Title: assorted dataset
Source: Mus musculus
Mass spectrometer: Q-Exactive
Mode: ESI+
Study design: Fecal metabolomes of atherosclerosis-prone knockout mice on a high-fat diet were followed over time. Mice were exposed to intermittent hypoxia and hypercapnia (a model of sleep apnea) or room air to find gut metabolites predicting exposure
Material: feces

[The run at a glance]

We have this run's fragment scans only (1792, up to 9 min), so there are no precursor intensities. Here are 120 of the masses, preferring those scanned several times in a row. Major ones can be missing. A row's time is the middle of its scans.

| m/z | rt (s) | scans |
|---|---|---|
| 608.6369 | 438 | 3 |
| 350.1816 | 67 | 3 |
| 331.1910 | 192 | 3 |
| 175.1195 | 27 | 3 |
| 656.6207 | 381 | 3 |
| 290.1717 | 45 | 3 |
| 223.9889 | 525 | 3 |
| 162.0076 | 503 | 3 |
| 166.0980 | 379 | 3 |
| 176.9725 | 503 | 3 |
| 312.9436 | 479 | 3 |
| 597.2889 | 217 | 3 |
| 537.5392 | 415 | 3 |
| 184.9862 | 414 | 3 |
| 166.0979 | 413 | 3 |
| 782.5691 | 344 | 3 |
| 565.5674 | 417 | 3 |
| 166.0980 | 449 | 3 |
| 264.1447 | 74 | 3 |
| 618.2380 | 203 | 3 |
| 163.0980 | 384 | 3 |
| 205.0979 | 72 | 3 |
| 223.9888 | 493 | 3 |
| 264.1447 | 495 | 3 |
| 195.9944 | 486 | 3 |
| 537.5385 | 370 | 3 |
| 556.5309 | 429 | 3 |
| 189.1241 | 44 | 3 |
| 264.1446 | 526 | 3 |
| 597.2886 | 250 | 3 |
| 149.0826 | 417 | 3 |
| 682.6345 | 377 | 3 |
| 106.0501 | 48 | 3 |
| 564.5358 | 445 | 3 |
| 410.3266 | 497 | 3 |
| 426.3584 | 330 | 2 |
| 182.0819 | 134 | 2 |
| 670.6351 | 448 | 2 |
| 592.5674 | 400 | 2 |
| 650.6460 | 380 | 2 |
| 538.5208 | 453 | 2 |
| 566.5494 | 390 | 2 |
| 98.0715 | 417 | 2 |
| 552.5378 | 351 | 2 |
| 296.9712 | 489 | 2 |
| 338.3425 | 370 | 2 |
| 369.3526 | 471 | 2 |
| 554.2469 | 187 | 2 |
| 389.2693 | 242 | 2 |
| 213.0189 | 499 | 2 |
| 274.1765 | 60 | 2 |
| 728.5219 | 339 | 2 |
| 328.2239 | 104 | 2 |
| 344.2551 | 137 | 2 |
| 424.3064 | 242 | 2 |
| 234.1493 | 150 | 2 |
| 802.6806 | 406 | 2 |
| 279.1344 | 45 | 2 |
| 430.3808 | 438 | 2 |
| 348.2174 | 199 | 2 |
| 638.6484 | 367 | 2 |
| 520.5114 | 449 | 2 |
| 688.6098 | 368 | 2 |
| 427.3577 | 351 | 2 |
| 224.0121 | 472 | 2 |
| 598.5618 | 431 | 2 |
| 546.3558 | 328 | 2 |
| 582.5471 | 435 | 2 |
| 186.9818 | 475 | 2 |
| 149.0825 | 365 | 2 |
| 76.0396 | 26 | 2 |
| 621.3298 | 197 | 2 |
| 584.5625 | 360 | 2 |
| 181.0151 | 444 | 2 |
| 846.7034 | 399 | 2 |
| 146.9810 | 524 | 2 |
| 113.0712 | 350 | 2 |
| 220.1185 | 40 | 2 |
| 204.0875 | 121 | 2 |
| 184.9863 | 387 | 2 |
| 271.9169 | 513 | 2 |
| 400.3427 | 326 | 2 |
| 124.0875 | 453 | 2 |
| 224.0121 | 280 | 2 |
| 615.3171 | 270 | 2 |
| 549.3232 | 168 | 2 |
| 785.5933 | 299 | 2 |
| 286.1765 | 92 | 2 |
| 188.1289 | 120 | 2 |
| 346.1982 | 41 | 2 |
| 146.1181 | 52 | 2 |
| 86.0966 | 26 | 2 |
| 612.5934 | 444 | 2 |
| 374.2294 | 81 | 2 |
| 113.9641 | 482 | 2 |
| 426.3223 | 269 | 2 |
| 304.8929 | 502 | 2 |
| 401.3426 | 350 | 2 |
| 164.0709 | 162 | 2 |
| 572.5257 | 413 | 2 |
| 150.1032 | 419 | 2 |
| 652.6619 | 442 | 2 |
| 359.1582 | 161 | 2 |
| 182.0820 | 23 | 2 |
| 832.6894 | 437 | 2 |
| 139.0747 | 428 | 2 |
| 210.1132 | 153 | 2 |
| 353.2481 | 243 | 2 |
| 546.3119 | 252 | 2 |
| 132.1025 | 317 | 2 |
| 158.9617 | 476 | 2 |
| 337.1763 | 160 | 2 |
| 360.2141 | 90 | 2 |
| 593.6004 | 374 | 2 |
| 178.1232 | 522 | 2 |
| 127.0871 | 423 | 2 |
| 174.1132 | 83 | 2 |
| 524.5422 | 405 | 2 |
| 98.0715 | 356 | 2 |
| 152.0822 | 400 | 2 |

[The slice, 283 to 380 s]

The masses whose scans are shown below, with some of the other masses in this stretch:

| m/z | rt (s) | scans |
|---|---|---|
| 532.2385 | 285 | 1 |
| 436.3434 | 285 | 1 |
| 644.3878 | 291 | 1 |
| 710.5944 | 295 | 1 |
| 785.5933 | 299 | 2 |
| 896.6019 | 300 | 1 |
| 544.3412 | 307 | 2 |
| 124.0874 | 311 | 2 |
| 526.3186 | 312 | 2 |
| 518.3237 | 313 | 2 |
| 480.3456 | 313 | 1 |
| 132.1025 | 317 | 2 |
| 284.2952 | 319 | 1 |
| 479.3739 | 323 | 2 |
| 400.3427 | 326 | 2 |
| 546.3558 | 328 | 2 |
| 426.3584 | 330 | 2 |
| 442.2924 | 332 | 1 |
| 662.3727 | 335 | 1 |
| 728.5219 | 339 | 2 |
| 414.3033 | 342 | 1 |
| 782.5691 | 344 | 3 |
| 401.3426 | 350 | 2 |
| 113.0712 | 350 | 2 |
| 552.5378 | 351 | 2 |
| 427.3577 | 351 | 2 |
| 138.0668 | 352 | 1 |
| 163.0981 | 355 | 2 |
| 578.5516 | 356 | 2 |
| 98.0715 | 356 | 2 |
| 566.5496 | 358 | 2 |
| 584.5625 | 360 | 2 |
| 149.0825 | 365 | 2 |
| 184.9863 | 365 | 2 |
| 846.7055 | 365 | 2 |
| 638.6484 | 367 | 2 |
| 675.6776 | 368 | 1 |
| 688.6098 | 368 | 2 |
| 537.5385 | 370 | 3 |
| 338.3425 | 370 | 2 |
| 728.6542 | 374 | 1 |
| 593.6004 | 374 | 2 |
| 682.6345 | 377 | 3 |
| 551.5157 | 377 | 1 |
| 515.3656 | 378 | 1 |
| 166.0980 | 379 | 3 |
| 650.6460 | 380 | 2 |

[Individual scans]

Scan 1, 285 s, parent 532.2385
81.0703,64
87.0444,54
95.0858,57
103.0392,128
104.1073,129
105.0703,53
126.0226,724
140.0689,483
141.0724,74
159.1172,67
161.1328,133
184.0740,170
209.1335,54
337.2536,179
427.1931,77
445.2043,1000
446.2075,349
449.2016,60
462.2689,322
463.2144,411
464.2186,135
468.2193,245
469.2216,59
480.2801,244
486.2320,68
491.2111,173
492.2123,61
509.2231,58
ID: Low-mass fragments fit 161.1328 C12H17+, 159.1172 C12H15+, 105.0703 C8H9+, 104.1073 C5H14NO+, 103.0392 C4H7O3+, 95.0858 C7H11+, 87.0444 C4H7O2+, 81.0703 C6H9+.

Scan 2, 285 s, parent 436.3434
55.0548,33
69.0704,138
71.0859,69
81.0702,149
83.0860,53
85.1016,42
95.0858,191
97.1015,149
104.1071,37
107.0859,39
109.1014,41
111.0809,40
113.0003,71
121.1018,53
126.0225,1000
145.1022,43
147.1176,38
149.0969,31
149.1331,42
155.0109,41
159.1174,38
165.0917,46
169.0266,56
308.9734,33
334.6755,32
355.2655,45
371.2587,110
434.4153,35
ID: Best ion formula, uncertain: C26H46NO4+. Some main peaks are unassigned, so the spectrum may be mixed.

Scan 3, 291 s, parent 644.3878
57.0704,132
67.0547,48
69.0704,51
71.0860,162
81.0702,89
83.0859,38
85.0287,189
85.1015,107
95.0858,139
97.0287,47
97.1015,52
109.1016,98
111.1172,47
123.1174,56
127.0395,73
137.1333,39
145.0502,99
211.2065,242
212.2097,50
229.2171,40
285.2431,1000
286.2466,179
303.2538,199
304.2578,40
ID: Best ion formula, uncertain: C29H58NO14+.
Fragment ions:
  303.2538 C17H35O4+
  285.2431 C17H33O3+
  211.2065 C14H27O+
  145.0502 C6H9O4+
  127.0395 C6H7O3+
  123.1174 C9H15+
  111.1172 C8H15+
  109.1016 C8H13+
  97.1015 C7H13+
  97.0287 C5H5O2+
  95.0858 C7H11+
  85.1015 C6H13+
  85.0287 C4H5O2+
  81.0702 C6H9+
  71.0860 C5H11+
  69.0704 C5H9+
  67.0547 C5H7+
  57.0704 C4H9+

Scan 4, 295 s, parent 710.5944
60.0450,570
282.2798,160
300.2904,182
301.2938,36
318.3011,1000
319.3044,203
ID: Tentative formulas, best first: C42H80NO7+ 0.71. Top candidate: [M+H]+ of C42H79NO7. If C42H80NO7+: assigned product ions: 318.3011 C18H40NO3+, 300.2904 C18H38NO2+, 282.2798 C18H36NO+, 60.0450 C2H6NO+.

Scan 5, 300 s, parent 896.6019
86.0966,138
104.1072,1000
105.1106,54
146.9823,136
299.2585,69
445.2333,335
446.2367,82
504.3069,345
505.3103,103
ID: Low-mass fragments fit 104.1072 C5H14NO+, 86.0966 C5H12N+.

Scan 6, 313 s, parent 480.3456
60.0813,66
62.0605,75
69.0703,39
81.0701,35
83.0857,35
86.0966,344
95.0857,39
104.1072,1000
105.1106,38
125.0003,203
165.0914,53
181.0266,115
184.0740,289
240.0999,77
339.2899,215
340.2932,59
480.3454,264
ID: Ion C24H51NO6P+, likely [M+H]+ of C24H50NO6P; structure open. Confidence 0.94. Class: Glycerophospholipids.
Fragment ions:
  480.3454 C24H51NO6P+ precursor
  339.2899 C21H39O3+
  240.0999 C8H19NO5P+
  184.0740 C5H15NO4P+
  181.0266 C5H10O5P+
  165.0914 C10H13O2+
  125.0003 C2H6O4P+
  104.1072 C5H14NO+
  86.0966 C5H12N+
  62.0605 C2H8NO+
  60.0813 C3H10N+

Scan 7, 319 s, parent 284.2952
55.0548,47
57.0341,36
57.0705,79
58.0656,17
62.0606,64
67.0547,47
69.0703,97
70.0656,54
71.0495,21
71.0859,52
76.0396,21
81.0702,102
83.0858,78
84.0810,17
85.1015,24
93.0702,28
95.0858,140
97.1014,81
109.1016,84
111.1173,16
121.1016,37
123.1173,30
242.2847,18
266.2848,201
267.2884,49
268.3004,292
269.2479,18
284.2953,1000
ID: The ion is C18H38NO+. Confidence 0.99.
Fragment ions:
  284.2953 C18H38NO+ precursor
  266.2848 C18H36N+ (loss of H2O)
  242.2847 C16H36N+ (loss of C2H2O)
  123.1173 C9H15+
  121.1016 C9H13+
  111.1173 C8H15+
  109.1016 C8H13+
  97.1014 C7H13+
  95.0858 C7H11+
  93.0702 C7H9+
  85.1015 C6H13+
  84.0810 C5H10N+
  83.0858 C6H11+
  81.0702 C6H9+
  71.0859 C5H11+
  71.0495 C4H7O+
  70.0656 C4H8N+
  69.0703 C5H9+
  67.0547 C5H7+
  62.0606 C2H8NO+
  58.0656 C3H8N+
  57.0705 C4H9+
  57.0341 C3H5O+
  55.0548 C4H7+

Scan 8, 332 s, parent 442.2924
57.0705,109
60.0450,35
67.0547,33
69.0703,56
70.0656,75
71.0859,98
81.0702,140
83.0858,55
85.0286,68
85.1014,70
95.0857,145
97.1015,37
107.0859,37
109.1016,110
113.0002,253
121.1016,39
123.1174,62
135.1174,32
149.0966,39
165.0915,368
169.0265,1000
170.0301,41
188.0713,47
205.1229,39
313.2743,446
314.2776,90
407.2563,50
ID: [M+NH4]+ of C20H41O7P; a weak lead is CCCCCCCCCCCCCCCC(=O)OCC(O)COP(=O)(O)OC or something close to it. Confidence 0.69.
Fragment ions:
  407.2563 C20H40O6P+ (loss of H2O + NH3)
  313.2743 C19H37O3+
  169.0265 C4H10O5P+
  165.0915 C10H13O2+
  123.1174 C9H15+
  113.0002 CH6O4P+
  109.1016 C8H13+
  95.0857 C7H11+
  85.1014 C6H13+
  85.0286 C4H5O2+
  83.0858 C6H11+
  81.0702 C6H9+
  71.0859 C5H11+
  69.0703 C5H9+
  57.0705 C4H9+

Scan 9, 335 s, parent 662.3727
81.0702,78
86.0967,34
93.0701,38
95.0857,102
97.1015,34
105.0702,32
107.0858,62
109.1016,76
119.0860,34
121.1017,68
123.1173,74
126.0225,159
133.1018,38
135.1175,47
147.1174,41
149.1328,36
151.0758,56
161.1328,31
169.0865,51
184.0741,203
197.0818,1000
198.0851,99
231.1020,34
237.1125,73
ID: Best ion formula, uncertain: C36H56NO8S+. Confidence 0.71.
Structure candidates for C36H55NO8S [M+H]+, most likely first:
  11% COc1c(O)c(C)c(CC=C(C)CCC=C(C)CCC=C(C)CCC=C(C)CCC=C(C)C(=O)NCCS(=O)(=O)O)c(O)c1OC (in silico)
  89% none of these
Fragment ions:
  237.1125 C13H17O4+
  197.0818 C10H13O4+
  169.0865 C9H13O3+
  151.0758 C9H11O2+
  147.1174 C11H15+
  135.1175 C10H15+
  126.0225 C2H8NO3S+
  123.1173 C9H15+
  121.1017 C9H13+
  109.1016 C8H13+
  107.0858 C8H11+
  95.0857 C7H11+
  81.0702 C6H9+

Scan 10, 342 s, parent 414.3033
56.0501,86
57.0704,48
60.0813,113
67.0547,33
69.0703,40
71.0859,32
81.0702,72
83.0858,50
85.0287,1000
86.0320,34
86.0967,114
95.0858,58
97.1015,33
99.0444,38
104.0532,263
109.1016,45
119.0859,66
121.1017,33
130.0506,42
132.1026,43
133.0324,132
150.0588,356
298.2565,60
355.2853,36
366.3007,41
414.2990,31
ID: Tentatively the lipid FA 18:1 amide of methionine (C23H43NO3S, [M+H]+). Confidence 0.58.
Fragment ions:
  366.3007 C22H40NO3+ (loss of CH4S)
  298.2565 C18H36NS+
  150.0588 C5H12NO2S+
  133.0324 C5H9O2S+
  132.1026 C6H14NO2+
  130.0506 C5H8NO3+
  119.0859 C9H11+
  109.1016 C8H13+
  104.0532 C4H10NS+
  95.0858 C7H11+
  86.0967 C5H12N+
  85.0287 C4H5O2+
  83.0858 C6H11+
  81.0702 C6H9+
  69.0703 C5H9+
  60.0813 C3H10N+
  57.0704 C4H9+
  56.0501 C3H6N+

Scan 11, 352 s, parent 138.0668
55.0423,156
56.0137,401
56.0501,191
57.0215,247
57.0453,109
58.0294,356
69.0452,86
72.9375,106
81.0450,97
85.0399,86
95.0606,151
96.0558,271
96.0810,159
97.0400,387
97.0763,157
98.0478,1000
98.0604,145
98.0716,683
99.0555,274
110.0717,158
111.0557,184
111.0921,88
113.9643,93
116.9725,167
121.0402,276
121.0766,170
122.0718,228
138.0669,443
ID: Best ion formula, uncertain: C6H8N3O+. The call may need more than this one scan. Confidence 0.78.
Fragment ions:
  138.0669 C6H8N3O+ precursor
  121.0402 C6H5N2O+ (loss of NH3)
  111.0557 C5H7N2O+ (loss of HCN)
  110.0717 C5H8N3+ (loss of CO)
  99.0555 C4H7N2O+ (loss of C2HN)
  98.0604 C5H8NO+ (loss of CN2)
  97.0400 C4H5N2O+ (loss of C2H3N)
  96.0558 C4H6N3+ (loss of C2H2O)
  95.0606 C5H7N2+ (loss of HNCO)
  85.0399 C3H5N2O+ (loss of C3H3N)
  81.0450 C4H5N2+ (loss of C2H3NO)
  69.0452 C3H5N2+ (loss of C3H3NO)
  58.0294 C2H4NO+ (loss of C4H4N2)
  57.0453 C2H5N2+ (loss of C4H3NO)
  56.0501 C3H6N+ (loss of C3H2N2O)
  56.0137 C2H2NO+ (loss of C4H6N2)

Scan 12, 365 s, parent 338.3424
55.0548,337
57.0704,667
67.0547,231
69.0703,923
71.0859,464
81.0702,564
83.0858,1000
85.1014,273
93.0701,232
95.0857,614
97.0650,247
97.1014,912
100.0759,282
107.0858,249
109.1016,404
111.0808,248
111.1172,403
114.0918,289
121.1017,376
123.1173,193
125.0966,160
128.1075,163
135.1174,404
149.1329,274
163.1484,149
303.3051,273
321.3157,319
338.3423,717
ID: [M+H]+ of FA 22:1 amide, C22H43NO; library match, given at the level the spectrum supports. Class: fatty acid amide.
Fragment ions:
  338.3423 C22H44NO+ precursor
  321.3157 C22H41O+ (loss of NH3)
  303.3051 C22H39+ (loss of H2O + NH3)
  163.1484 C12H19+
  149.1329 C11H17+
  135.1174 C10H15+
  128.1075 C7H14NO+
  125.0966 C8H13O+
  123.1173 C9H15+
  121.1017 C9H13+
  114.0918 C6H12NO+
  111.1172 C8H15+
  111.0808 C7H11O+
  109.1016 C8H13+
  107.0858 C8H11+
  100.0759 C5H10NO+
  97.1014 C7H13+
  97.0650 C6H9O+
  95.0857 C7H11+
  93.0701 C7H9+
  85.1014 C6H13+
  83.0858 C6H11+
  81.0702 C6H9+
  71.0859 C5H11+
  69.0703 C5H9+
  67.0547 C5H7+
  57.0704 C4H9+
  55.0548 C4H7+

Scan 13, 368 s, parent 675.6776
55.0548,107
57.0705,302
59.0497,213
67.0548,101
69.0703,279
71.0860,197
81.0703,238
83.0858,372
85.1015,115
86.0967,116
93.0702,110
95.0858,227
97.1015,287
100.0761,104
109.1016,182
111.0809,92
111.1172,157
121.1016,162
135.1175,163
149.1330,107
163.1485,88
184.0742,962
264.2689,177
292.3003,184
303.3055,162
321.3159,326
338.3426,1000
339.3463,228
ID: Appears at about the same time as scan 12, and together they fit one molecule, C22H43NO, as [M+H]+ there and [2M+H]+ here. Going by this scan only: The ion at 338.3426 would be the monomer if this is a proton-bound dimer. Low-mass fragments fit 163.1485 C12H19+, 149.1330 C11H17+, 135.1175 C10H15+, 121.1016 C9H13+, 111.1172 C8H15+, 111.0809 C7H11O+, 109.1016 C8H13+, 100.0761 C5H10NO+, 97.1015 C7H13+, 95.0858 C7H11+, 93.0702 C7H9+, 86.0967 C5H12N+, 85.1015 C6H13+, 83.0858 C6H11+, 81.0703 C6H9+, 71.0860 C5H11+, 69.0703 C5H9+, 67.0548 C5H7+, 59.0497 C3H7O+, 57.0705 C4H9+, 55.0548 C4H7+.

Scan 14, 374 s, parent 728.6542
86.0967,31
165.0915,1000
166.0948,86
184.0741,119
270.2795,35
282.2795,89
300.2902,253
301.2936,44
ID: Tentative formulas, best first: C47H86NO4+ 0.22.

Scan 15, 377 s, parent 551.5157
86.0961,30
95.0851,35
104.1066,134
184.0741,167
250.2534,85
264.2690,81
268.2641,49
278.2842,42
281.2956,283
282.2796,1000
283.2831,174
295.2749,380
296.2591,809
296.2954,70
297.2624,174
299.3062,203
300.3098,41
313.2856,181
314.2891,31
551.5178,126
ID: Best ion formula, uncertain: C34H67N2O3+. Confidence 0.59.
Fragment ions:
  551.5178 C34H67N2O3+ precursor
  313.2856 C18H37N2O2+
  299.3062 C18H39N2O+
  296.2954 C19H38NO+
  296.2591 C18H34NO2+
  295.2749 C18H35N2O+
  282.2796 C18H36NO+
  281.2956 C18H37N2+
  278.2842 C19H36N+
  268.2641 C17H34NO+
  264.2690 C18H34N+
  250.2534 C17H32N+
  104.1066 C5H14NO+

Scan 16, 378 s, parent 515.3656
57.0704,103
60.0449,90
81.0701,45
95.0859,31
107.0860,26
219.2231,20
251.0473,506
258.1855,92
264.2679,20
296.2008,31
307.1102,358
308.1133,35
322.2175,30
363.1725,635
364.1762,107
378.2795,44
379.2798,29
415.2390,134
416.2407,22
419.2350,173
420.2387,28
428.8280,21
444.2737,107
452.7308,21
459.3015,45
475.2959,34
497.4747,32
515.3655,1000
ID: Low-mass fragments fit 81.0701 C6H9+, 60.0449 C2H6NO+, 57.0704 C4H9+.

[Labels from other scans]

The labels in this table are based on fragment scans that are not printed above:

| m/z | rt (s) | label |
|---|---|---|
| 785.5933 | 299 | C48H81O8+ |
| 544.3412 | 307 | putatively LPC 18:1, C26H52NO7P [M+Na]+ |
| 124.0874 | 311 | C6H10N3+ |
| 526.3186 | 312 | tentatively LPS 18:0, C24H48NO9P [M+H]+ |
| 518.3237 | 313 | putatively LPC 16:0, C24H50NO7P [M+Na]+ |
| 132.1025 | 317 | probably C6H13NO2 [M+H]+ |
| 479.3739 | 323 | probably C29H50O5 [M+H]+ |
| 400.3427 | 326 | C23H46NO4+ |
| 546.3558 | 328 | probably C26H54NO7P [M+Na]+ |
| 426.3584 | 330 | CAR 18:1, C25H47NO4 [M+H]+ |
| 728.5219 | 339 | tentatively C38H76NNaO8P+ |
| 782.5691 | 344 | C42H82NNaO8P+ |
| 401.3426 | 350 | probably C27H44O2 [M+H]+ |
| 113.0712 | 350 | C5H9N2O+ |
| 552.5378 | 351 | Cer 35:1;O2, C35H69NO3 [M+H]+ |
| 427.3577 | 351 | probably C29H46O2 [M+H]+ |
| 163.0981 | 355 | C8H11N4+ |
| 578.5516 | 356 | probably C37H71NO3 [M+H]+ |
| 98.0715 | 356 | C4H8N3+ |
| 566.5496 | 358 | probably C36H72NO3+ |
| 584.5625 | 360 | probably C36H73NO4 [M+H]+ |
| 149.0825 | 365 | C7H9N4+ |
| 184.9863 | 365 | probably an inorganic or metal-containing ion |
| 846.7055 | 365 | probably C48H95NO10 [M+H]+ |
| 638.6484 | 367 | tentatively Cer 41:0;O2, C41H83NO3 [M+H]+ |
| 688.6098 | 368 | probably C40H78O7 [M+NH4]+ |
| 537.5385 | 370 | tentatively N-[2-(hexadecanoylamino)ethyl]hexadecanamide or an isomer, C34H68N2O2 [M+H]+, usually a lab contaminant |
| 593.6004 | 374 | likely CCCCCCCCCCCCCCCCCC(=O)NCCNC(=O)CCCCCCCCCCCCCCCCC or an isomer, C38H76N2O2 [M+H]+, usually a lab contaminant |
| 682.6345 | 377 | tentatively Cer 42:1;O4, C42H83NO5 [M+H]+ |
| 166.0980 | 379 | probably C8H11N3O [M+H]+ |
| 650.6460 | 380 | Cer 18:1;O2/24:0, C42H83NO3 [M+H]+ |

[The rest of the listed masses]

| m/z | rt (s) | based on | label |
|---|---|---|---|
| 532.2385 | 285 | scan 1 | unknown |
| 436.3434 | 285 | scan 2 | tentatively C26H46NO4+ (the spectrum may be mixed) |
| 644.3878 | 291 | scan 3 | tentatively C29H58NO14+ |
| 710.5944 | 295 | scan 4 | unknown |
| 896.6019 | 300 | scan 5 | unknown |
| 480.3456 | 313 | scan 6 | probably C24H50NO6P [M+H]+ |
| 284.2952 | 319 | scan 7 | C18H38NO+ |
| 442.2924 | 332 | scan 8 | tentatively CCCCCCCCCCCCCCCC(=O)OCC(O)COP(=O)(O)OC or an isomer, C20H41O7P [M+NH4]+ |
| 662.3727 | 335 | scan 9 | tentatively C36H56NO8S+ |
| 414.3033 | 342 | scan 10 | tentatively FA 18:1 amide of methionine, C23H43NO3S [M+H]+ |
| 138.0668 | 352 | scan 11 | tentatively C6H8N3O+ |
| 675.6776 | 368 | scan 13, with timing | probably [2M+H]+ of the molecule that gives 338.3425 (putatively FA 22:1 amide), usually a lab contaminant |
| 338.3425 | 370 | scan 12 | putatively FA 22:1 amide, C22H43NO [M+H]+, usually a lab contaminant |
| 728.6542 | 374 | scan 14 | unknown |
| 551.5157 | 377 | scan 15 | tentatively C34H67N2O3+ |
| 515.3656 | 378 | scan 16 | unknown |

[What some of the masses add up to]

- At 370 s, 2 masses probably come from one molecule, putatively FA 22:1 amide (C22H43NO), usually a lab contaminant: 338.3425 [M+H]+ and 675.6776 [2M+H]+.